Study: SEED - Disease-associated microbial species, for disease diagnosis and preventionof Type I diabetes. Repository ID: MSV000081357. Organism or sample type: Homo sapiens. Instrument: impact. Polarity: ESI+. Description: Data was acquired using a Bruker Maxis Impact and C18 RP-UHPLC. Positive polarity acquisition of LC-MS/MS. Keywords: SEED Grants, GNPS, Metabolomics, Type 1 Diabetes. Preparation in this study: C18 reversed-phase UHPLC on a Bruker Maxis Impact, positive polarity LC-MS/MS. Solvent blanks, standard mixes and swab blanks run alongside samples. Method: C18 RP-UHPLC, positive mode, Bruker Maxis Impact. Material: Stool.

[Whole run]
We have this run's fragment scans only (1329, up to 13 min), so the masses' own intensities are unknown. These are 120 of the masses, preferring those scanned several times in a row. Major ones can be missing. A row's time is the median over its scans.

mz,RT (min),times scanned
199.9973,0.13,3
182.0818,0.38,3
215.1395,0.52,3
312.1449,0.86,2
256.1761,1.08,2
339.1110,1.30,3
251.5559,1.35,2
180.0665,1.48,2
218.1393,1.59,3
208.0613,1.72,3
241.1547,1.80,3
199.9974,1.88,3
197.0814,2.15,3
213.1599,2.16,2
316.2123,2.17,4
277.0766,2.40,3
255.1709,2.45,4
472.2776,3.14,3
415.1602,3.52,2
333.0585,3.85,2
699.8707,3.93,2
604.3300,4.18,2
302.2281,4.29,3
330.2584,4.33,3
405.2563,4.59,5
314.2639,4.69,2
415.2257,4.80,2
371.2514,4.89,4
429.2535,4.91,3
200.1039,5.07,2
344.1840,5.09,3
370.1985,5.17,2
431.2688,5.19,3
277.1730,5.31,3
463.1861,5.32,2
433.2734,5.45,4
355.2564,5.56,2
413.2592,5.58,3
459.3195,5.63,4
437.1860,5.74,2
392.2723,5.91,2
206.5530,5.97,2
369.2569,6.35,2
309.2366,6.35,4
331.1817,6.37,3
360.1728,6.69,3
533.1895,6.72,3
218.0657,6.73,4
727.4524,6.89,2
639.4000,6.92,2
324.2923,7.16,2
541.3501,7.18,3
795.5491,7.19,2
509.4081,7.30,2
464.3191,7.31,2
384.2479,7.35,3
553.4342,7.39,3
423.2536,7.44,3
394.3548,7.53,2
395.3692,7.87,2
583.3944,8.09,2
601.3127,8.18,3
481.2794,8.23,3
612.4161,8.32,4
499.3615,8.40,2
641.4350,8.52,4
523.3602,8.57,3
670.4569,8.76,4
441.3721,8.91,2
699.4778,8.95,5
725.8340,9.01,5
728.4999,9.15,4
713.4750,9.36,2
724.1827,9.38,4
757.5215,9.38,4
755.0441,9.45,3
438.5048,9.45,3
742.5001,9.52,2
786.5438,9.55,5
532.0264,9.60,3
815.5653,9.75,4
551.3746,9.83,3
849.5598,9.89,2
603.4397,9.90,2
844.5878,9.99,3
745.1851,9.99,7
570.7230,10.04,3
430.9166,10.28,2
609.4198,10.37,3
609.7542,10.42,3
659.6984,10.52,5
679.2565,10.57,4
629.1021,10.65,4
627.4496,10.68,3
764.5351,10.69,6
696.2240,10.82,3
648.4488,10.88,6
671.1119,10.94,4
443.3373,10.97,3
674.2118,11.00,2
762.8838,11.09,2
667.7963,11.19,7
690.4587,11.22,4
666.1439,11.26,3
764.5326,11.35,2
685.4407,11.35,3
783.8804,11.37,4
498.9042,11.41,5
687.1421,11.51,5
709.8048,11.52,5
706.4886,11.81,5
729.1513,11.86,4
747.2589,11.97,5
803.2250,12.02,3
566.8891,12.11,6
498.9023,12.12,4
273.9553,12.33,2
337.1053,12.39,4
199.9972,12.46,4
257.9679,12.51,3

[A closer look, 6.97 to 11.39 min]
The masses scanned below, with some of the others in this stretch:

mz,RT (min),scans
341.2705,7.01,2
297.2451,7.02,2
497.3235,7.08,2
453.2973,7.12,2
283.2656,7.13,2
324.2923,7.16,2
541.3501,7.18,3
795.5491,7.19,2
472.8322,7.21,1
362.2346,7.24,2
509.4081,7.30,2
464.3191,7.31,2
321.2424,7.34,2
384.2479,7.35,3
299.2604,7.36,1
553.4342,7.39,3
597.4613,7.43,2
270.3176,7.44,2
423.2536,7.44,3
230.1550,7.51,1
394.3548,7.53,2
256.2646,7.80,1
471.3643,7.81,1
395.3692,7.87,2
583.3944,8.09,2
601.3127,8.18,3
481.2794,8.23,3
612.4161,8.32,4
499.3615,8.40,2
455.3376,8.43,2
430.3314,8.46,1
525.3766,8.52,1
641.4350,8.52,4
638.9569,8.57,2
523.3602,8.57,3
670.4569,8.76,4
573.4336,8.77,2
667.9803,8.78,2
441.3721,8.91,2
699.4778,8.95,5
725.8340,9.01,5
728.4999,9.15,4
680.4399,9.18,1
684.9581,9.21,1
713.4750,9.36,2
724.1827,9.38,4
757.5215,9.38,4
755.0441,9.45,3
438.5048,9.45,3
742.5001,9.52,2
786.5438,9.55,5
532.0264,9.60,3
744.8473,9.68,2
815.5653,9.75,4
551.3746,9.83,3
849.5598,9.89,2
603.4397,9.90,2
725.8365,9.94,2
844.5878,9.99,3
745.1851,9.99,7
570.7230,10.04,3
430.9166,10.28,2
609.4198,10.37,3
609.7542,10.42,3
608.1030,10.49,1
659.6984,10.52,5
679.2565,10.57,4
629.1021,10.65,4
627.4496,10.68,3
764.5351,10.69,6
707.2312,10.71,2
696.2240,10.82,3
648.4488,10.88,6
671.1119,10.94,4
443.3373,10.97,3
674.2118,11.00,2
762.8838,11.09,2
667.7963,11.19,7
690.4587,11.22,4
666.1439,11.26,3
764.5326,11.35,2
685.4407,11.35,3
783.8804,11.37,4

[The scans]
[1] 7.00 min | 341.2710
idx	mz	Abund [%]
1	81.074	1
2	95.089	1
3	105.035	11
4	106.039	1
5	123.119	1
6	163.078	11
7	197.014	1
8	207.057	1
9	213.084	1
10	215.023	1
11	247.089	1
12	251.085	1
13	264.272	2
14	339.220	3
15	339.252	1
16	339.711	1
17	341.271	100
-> Fragments with one fitting formula: 123.119 C9H15+. Candidate ion formulas, none certain: C20H37O4+ 0.45. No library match.

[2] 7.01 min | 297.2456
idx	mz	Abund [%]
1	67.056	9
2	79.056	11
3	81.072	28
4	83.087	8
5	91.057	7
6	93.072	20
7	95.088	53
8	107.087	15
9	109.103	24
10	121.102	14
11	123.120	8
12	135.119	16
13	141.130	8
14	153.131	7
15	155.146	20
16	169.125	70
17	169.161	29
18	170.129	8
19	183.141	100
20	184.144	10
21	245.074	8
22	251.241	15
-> Tentative composition C18H33O3+.
Fragment ions:
67.056: C5H7+
79.056: C6H7+
81.072: C6H9+
83.087: C6H11+
93.072: C7H9+
95.088: C7H11+
107.087: C8H11+
109.103: C8H13+
121.102: C9H13+
135.119: C10H15+
141.130: C9H17O+
169.161: C11H21O+
183.141: C11H19O2+
251.241: C17H31O+ loss of CH2O2

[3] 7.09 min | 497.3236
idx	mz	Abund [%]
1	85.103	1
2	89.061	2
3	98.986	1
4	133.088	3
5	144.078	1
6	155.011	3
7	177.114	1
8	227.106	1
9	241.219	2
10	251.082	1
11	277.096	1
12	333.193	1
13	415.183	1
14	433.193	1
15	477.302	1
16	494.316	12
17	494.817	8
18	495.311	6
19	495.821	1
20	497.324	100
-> Fragments with one fitting formula: 89.061 C4H9O2+, 85.103 C6H13+. No formula scored well. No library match.

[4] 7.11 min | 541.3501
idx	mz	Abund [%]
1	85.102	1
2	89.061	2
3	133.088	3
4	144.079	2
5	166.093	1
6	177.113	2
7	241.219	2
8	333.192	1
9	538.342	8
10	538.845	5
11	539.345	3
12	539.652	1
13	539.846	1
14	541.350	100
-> Fragments with one fitting formula: 89.061 C4H9O2+, 85.102 C6H13+. No formula scored well. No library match.

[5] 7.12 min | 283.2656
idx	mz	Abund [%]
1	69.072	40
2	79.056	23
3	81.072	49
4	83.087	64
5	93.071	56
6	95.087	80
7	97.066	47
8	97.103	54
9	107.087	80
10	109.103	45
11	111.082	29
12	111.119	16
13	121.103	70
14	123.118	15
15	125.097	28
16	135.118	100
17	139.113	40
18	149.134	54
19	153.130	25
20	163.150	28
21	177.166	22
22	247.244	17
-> Likely formula C18H34O2 ([M+H]+, ion C18H35O2+). A better scan would help confirm this.
Fragment ions:
79.056: C6H7+
81.072: C6H9+
83.087: C6H11+
93.071: C7H9+
95.087: C7H11+
97.066: C6H9O+
97.103: C7H13+
107.087: C8H11+
109.103: C8H13+
111.082: C7H11O+
111.119: C8H15+
121.103: C9H13+
123.118: C9H15+
125.097: C8H13O+
135.118: C10H15+
139.113: C9H15O+
149.134: C11H17+
153.130: C10H17O+
247.244: C18H31+ loss of 2 H2O

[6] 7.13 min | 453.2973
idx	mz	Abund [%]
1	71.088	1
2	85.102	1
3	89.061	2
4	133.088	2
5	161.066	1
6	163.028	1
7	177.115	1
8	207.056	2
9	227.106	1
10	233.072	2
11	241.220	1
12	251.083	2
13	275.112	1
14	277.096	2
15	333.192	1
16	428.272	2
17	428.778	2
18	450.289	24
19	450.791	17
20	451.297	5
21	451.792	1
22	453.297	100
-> Tentative composition C27H42NaO4+. This ion alone may not settle the call.

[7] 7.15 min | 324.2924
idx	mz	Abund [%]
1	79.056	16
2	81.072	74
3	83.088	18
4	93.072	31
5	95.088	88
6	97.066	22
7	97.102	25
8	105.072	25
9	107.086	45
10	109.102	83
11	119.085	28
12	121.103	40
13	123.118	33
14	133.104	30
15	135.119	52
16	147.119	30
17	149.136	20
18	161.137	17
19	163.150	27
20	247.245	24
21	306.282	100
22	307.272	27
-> Tentative composition C20H38NO2+.
Fragment ions:
79.056: C6H7+
81.072: C6H9+
83.088: C6H11+
93.072: C7H9+
95.088: C7H11+
97.066: C6H9O+
97.102: C7H13+
105.072: C8H9+
107.086: C8H11+
109.102: C8H13+
119.085: C9H11+
121.103: C9H13+
123.118: C9H15+
133.104: C10H13+
135.119: C10H15+
147.119: C11H15+
163.150: C12H19+
247.245: C18H31+ loss of C2H7NO2
306.282: C20H36NO+ loss of H2O

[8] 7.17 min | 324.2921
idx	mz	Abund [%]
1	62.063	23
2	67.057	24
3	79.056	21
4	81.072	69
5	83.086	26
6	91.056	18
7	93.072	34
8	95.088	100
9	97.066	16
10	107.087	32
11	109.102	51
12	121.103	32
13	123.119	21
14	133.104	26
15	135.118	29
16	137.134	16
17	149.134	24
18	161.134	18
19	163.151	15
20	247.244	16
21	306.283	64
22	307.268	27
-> Probably NAE 18:2, C20H37NO2, as [M+H]+.
Fragment ions:
79.056: C6H7+
81.072: C6H9+
83.086: C6H11+
91.056: C7H7+
93.072: C7H9+
95.088: C7H11+
97.066: C6H9O+
107.087: C8H11+
109.102: C8H13+
121.103: C9H13+
123.119: C9H15+
133.104: C10H13+
135.118: C10H15+
137.134: C10H17+
149.134: C11H17+
161.134: C12H17+
247.244: C18H31+ loss of C2H7NO2
306.283: C20H36NO+ loss of H2O
307.268: C20H35O2+ loss of NH3

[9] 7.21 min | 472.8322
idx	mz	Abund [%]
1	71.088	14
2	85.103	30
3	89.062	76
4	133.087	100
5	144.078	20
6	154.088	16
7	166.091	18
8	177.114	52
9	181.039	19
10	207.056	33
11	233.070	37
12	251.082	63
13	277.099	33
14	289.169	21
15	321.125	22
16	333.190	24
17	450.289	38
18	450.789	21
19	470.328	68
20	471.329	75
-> Fragments with one fitting formula: 89.062 C4H9O2+, 85.103 C6H13+, 71.088 C5H11+. No formula scored well. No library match.

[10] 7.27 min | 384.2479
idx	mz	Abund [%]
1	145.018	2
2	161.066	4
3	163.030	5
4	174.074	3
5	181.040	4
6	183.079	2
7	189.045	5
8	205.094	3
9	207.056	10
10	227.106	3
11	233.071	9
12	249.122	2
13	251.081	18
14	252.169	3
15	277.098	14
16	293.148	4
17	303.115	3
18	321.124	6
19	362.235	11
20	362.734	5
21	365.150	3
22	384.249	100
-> Likely calcium adduct ion: CaC16H39N3O3Na+.

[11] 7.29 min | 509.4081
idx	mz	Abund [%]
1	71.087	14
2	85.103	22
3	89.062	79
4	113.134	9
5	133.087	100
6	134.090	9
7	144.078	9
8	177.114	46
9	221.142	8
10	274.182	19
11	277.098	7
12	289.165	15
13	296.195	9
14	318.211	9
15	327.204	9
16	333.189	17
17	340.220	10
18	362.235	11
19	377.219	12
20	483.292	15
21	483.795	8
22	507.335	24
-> Tentative composition C27H57O8+.
Fragment ions:
71.087: C5H11+
85.103: C6H13+
113.134: C8H17+
221.142: C10H21O5+
327.204: C14H31O8+
Ranked candidates for C27H56O8 [M+H]+:
CCCCCCCCCCCCCOCCOCCOCCOCCOCCOCCOCCO: 21%
CC(C)CCCCCCCCCCOCCOCCOCCOCCOCCOCCOCCO: 4%
other: 75%

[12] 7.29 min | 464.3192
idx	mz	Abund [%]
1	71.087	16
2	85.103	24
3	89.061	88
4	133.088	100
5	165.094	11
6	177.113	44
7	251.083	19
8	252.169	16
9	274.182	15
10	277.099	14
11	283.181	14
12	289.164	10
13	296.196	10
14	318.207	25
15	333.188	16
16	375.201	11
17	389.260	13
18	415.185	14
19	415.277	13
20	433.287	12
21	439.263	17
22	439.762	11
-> Fragments with one fitting formula: 89.061 C4H9O2+, 85.103 C6H13+, 71.087 C5H11+. No formula scored well. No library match.

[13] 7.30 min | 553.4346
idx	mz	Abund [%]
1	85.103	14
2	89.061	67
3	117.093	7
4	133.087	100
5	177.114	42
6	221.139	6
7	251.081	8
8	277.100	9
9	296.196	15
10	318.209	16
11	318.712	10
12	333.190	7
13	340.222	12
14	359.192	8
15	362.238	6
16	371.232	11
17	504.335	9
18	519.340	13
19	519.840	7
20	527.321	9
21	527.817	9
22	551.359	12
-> Fragments with one fitting formula: 89.061 C4H9O2+, 85.103 C6H13+. No formula scored well. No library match.

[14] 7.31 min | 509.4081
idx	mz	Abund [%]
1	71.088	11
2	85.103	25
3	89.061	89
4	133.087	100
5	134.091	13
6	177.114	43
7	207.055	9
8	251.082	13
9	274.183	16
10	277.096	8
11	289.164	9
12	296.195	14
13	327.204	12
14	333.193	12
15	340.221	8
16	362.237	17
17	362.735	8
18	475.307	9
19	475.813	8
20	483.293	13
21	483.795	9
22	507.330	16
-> Fragments with one fitting formula: 89.061 C4H9O2+, 85.103 C6H13+, 71.088 C5H11+. No formula scored well. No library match.

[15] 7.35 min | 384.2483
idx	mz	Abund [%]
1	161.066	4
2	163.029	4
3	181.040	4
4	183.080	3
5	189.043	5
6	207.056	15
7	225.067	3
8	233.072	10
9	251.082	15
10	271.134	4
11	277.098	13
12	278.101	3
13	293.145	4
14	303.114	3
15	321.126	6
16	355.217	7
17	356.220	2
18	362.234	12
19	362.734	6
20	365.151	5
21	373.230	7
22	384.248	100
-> Likely calcium adduct ion: CaC16H39N3O3Na+.

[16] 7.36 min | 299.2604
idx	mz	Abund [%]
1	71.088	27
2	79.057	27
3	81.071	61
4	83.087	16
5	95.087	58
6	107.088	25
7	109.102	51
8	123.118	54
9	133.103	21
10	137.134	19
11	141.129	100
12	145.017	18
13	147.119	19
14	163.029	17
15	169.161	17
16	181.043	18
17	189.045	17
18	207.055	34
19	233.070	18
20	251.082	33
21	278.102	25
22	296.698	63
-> Tentatively 10-Oxooctadecanoic acid, CCCCCCCCC(=O)CCCCCCCCC(=O)O (C18H34O3, [M+H]+).
Fragment ions:
71.088: C5H11+
81.071: C6H9+
83.087: C6H11+
95.087: C7H11+
107.088: C8H11+
109.102: C8H13+
123.118: C9H15+
133.103: C10H13+
137.134: C10H17+
141.129: C9H17O+
147.119: C11H15+
169.161: C11H21O+
Ranked candidates for C18H34O3 [M+H]+:
10-Oxooctadecanoic acid, CCCCCCCCC(=O)CCCCCCCCC(=O)O: 61%
other: 39%

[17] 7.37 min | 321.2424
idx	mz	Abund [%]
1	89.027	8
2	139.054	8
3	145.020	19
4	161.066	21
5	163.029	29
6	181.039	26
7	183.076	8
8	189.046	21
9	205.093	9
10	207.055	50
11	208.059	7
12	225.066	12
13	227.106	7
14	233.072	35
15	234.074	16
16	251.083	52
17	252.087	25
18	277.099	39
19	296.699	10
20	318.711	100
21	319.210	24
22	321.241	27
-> Elutes with scan 16, and together they fit one molecule, C18H34O3, as [M+H]+ there and [M+Na]+ here. So this ion is probably C18H34NaO3+.

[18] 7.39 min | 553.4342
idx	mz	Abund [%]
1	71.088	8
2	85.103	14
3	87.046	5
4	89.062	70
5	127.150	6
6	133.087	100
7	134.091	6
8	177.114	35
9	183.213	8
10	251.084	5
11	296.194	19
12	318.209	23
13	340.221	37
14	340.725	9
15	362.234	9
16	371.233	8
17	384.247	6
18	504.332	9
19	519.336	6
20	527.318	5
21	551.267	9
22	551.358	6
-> Fragments with one fitting formula: 127.150 C9H19+, 89.062 C4H9O2+, 87.046 C4H7O2+, 85.103 C6H13+. No formula scored well. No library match.

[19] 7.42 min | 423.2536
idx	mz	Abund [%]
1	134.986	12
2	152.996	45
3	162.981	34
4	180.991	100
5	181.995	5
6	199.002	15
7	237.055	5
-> Likely formula C20H39O7P ([M+H]+, ion C20H40O7P+). A better scan would help confirm this.
Fragment ions:
134.986: C3H4O4P+
152.996: C3H6O5P+
162.981: C4H4O5P+
180.991: C4H6O6P+
237.055: C8H14O6P+
Ranked candidates for C20H39O7P [M+H]+:
dibutyl 2-dibutoxyphosphorylbutanedioate, CCCCOC(=O)CC(C(=O)OCCCC)P(=O)(OCCCC)OCCCC: 45%
other: 55%

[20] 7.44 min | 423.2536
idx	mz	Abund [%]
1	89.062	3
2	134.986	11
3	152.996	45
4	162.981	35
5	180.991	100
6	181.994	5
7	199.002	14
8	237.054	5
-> Tentatively dibutyl 2-dibutoxyphosphorylbutanedioate, CCCCOC(=O)CC(C(=O)OCCCC)P(=O)(OCCCC)OCCCC (C20H39O7P, [M+H]+). A better scan would help confirm this.
Fragment ions:
134.986: C3H4O4P+
152.996: C3H6O5P+
162.981: C4H4O5P+
180.991: C4H6O6P+
237.054: C8H14O6P+
Ranked candidates for C20H39O7P [M+H]+:
dibutyl 2-dibutoxyphosphorylbutanedioate, CCCCOC(=O)CC(C(=O)OCCCC)P(=O)(OCCCC)OCCCC: 53%
other: 47%

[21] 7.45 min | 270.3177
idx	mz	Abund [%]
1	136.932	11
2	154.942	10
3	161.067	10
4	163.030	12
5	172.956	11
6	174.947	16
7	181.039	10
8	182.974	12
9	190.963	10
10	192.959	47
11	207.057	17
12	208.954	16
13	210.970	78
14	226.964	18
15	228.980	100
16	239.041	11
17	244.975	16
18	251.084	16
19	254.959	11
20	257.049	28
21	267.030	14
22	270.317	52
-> Tentative composition C18H40N+. A better scan would help confirm this. Much of the strong signal is not assigned to this ion.

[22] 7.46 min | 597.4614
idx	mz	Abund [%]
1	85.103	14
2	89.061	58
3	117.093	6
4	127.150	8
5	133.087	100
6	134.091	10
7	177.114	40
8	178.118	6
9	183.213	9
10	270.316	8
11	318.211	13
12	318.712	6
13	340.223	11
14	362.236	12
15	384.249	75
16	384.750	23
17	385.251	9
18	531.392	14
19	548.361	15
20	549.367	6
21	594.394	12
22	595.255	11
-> Tentative composition C31H65O10+. The call may need more than this one scan.
Fragment ions:
85.103: C6H13+
89.061: C4H9O2+
117.093: C6H13O2+
127.150: C9H19+
133.087: C6H13O3+
177.114: C8H17O4+
183.213: C13H27+
531.392: C29H55O8+
Ranked candidates for C31H64O10 [M+H]+:
CCCCOC(C)COC(C)COC(C)COC(C)COC(C)COC(C)COC(C)COC(C)COC(C)CO: 7%
CCCCOCC(C)OCC(C)OCC(C)OCC(C)OCC(C)OCC(C)OCC(C)OCC(C)OCC(C)O: 7%
other: 86%

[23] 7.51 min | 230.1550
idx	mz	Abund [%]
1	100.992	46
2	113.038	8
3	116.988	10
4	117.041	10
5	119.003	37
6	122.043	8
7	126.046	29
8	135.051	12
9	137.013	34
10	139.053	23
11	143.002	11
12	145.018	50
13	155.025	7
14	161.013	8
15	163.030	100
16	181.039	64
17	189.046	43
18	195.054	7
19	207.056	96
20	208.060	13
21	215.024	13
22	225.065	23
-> Likely calcium adduct ion: CaC11H26O2+.

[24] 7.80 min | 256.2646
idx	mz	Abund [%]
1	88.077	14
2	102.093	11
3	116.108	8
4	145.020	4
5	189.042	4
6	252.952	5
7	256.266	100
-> [M+H]+ of C16H33NO; a weak lead is Palmitamide, CCCCCCCCCCCCCCCC(N)=O or something close to it. A better scan would help confirm this.
Fragment ions:
88.077: C4H10NO+
102.093: C5H12NO+
116.108: C6H14NO+
256.266: precursor
Ranked candidates for C16H33NO [M+H]+:
Palmitamide, CCCCCCCCCCCCCCCC(N)=O: 40%
N-methylpentadecanamide, CCCCCCCCCCCCCCC(=O)NC: 4%
other: 56%

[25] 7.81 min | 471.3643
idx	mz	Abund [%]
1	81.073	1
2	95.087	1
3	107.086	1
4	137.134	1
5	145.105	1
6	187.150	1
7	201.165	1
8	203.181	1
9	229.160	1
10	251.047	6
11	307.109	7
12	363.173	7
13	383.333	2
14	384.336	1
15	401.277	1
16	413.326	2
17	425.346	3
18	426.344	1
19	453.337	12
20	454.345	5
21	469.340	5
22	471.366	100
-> Fragments with one fitting formula: 137.134 C10H17+, 95.087 C7H11+. No formula scored well. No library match.

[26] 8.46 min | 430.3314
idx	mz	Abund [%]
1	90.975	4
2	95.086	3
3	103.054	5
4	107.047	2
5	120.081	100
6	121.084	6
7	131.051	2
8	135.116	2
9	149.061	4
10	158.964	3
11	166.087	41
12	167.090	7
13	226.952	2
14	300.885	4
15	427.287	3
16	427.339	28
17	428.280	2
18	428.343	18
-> No formula scored well. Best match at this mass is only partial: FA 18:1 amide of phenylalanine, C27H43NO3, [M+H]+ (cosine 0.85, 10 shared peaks).

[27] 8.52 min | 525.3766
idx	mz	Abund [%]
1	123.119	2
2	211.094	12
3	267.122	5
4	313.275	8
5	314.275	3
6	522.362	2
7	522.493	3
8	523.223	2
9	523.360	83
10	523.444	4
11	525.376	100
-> Likely formula C28H54O7 ([M+Na]+, ion C28H54NaO7+).

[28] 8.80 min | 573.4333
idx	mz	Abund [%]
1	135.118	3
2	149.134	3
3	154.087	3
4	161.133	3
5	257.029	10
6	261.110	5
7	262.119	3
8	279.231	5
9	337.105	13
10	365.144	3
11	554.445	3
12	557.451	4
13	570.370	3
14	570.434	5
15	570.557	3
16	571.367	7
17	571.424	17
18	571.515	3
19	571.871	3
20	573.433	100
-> Fragments with one fitting formula: 149.134 C11H17+, 135.118 C10H15+. No formula scored well. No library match.

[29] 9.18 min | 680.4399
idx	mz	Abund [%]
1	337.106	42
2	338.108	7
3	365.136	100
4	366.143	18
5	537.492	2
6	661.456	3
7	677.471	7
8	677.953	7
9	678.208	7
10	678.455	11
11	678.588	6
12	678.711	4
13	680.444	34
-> Candidate ion formulas, none certain: C37H62NO10+ 0.10. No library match.

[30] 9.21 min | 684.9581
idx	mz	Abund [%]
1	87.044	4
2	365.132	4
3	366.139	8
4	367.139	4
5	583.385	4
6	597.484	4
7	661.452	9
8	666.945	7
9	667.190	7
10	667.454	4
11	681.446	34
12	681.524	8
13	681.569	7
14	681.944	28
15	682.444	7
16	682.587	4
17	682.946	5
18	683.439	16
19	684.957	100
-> Neutral losses: H2O to 666.945. Fragments with one fitting formula: 87.044 C4H7O2+. No formula scored well. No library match.

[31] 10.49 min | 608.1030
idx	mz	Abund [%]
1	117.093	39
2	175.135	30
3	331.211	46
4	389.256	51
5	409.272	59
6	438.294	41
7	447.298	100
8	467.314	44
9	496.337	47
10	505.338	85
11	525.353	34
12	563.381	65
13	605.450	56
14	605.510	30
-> Reads as inorganic or metal-containing ion. A better scan would help confirm this.

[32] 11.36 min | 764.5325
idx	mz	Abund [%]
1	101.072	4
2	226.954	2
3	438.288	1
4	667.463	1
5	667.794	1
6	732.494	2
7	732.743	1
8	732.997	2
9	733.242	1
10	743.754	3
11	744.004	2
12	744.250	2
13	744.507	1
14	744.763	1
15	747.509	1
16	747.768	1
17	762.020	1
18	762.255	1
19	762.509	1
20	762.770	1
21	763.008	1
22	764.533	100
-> Neutral losses: NH3 to 747.509. Fragments with one fitting formula: 101.072 C4H9N2O+. No formula scored well. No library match.

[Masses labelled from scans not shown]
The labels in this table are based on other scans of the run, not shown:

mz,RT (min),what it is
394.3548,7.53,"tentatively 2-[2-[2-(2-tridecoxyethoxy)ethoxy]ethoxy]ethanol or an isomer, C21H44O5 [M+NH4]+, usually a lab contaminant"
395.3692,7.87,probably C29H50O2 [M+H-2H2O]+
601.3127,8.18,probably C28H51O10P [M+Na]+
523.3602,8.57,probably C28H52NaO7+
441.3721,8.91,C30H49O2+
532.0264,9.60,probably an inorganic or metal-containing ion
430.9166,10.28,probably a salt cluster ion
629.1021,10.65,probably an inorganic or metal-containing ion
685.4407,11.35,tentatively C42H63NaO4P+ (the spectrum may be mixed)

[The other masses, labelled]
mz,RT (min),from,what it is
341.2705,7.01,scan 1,unassigned
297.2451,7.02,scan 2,tentatively C18H33O3+
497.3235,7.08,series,"likely a PEG-type polymer or detergent, one of a series with steps of C2H4O"
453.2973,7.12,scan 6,"tentatively C27H42NaO4+, in a PEG-type series, so probably a contaminant"
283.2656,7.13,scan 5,probably C18H34O2 [M+H]+
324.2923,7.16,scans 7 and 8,"likely NAE 18:2, C20H37NO2 [M+H]+"
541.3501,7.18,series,"likely a PEG-type polymer or detergent, one of a series with steps of C2H4O"
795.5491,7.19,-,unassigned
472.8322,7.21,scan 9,unassigned
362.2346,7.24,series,"likely a PEG-type polymer or detergent, one of a series with steps of C2H4O"
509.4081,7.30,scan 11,tentatively C27H57O8+
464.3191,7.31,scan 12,unassigned
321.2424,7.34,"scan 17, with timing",probably [M+Na]+ of the molecule that gives 299.2604 (tentatively 10-Oxooctadecanoic acid)
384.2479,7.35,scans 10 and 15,"probably a calcium adduct ion, in a PEG-type series, so probably a contaminant"
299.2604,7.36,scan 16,"tentatively 10-Oxooctadecanoic acid, C18H34O3 [M+H]+"
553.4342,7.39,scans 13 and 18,unassigned
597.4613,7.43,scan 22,tentatively C31H65O10+
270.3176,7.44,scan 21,tentatively C18H40N+ (the spectrum may be mixed)
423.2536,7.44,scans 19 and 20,"tentatively dibutyl 2-dibutoxyphosphorylbutanedioate, C20H39O7P [M+H]+, usually a lab contaminant"
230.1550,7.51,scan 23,"probably a calcium adduct ion, in a PEG-type series, so probably a contaminant"
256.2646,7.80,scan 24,"tentatively Palmitamide or an isomer, C16H33NO [M+H]+, usually a lab contaminant"
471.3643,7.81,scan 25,unassigned
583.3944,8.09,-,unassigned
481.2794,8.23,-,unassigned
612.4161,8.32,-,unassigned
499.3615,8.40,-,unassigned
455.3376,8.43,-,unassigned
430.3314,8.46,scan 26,unassigned
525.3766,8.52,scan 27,probably C28H54O7 [M+Na]+
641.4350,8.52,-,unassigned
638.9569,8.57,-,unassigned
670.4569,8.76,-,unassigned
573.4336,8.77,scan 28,unassigned
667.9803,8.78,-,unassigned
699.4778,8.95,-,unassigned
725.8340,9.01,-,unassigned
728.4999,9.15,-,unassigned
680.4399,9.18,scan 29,unassigned
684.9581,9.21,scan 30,unassigned
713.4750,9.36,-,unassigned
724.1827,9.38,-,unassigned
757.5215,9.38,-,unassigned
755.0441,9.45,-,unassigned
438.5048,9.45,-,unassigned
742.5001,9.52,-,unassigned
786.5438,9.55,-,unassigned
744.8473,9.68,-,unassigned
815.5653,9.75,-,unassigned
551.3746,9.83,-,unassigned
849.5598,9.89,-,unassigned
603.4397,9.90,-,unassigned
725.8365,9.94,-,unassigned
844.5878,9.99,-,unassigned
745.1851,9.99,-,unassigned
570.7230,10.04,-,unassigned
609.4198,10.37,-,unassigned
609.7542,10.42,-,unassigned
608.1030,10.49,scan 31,probably an inorganic or metal-containing ion
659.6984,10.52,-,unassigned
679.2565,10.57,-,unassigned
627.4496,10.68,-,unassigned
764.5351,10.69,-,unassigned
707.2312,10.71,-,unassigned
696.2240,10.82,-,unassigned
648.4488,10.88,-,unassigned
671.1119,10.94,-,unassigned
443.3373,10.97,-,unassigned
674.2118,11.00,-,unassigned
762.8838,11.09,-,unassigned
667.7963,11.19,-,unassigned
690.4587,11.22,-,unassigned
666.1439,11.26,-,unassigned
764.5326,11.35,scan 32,unassigned
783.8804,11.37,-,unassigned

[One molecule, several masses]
- At 7.36 min, 2 masses probably come from one molecule, tentatively 10-Oxooctadecanoic acid (C18H34O3): 299.2604 [M+H]+ and 321.2424 [M+Na]+.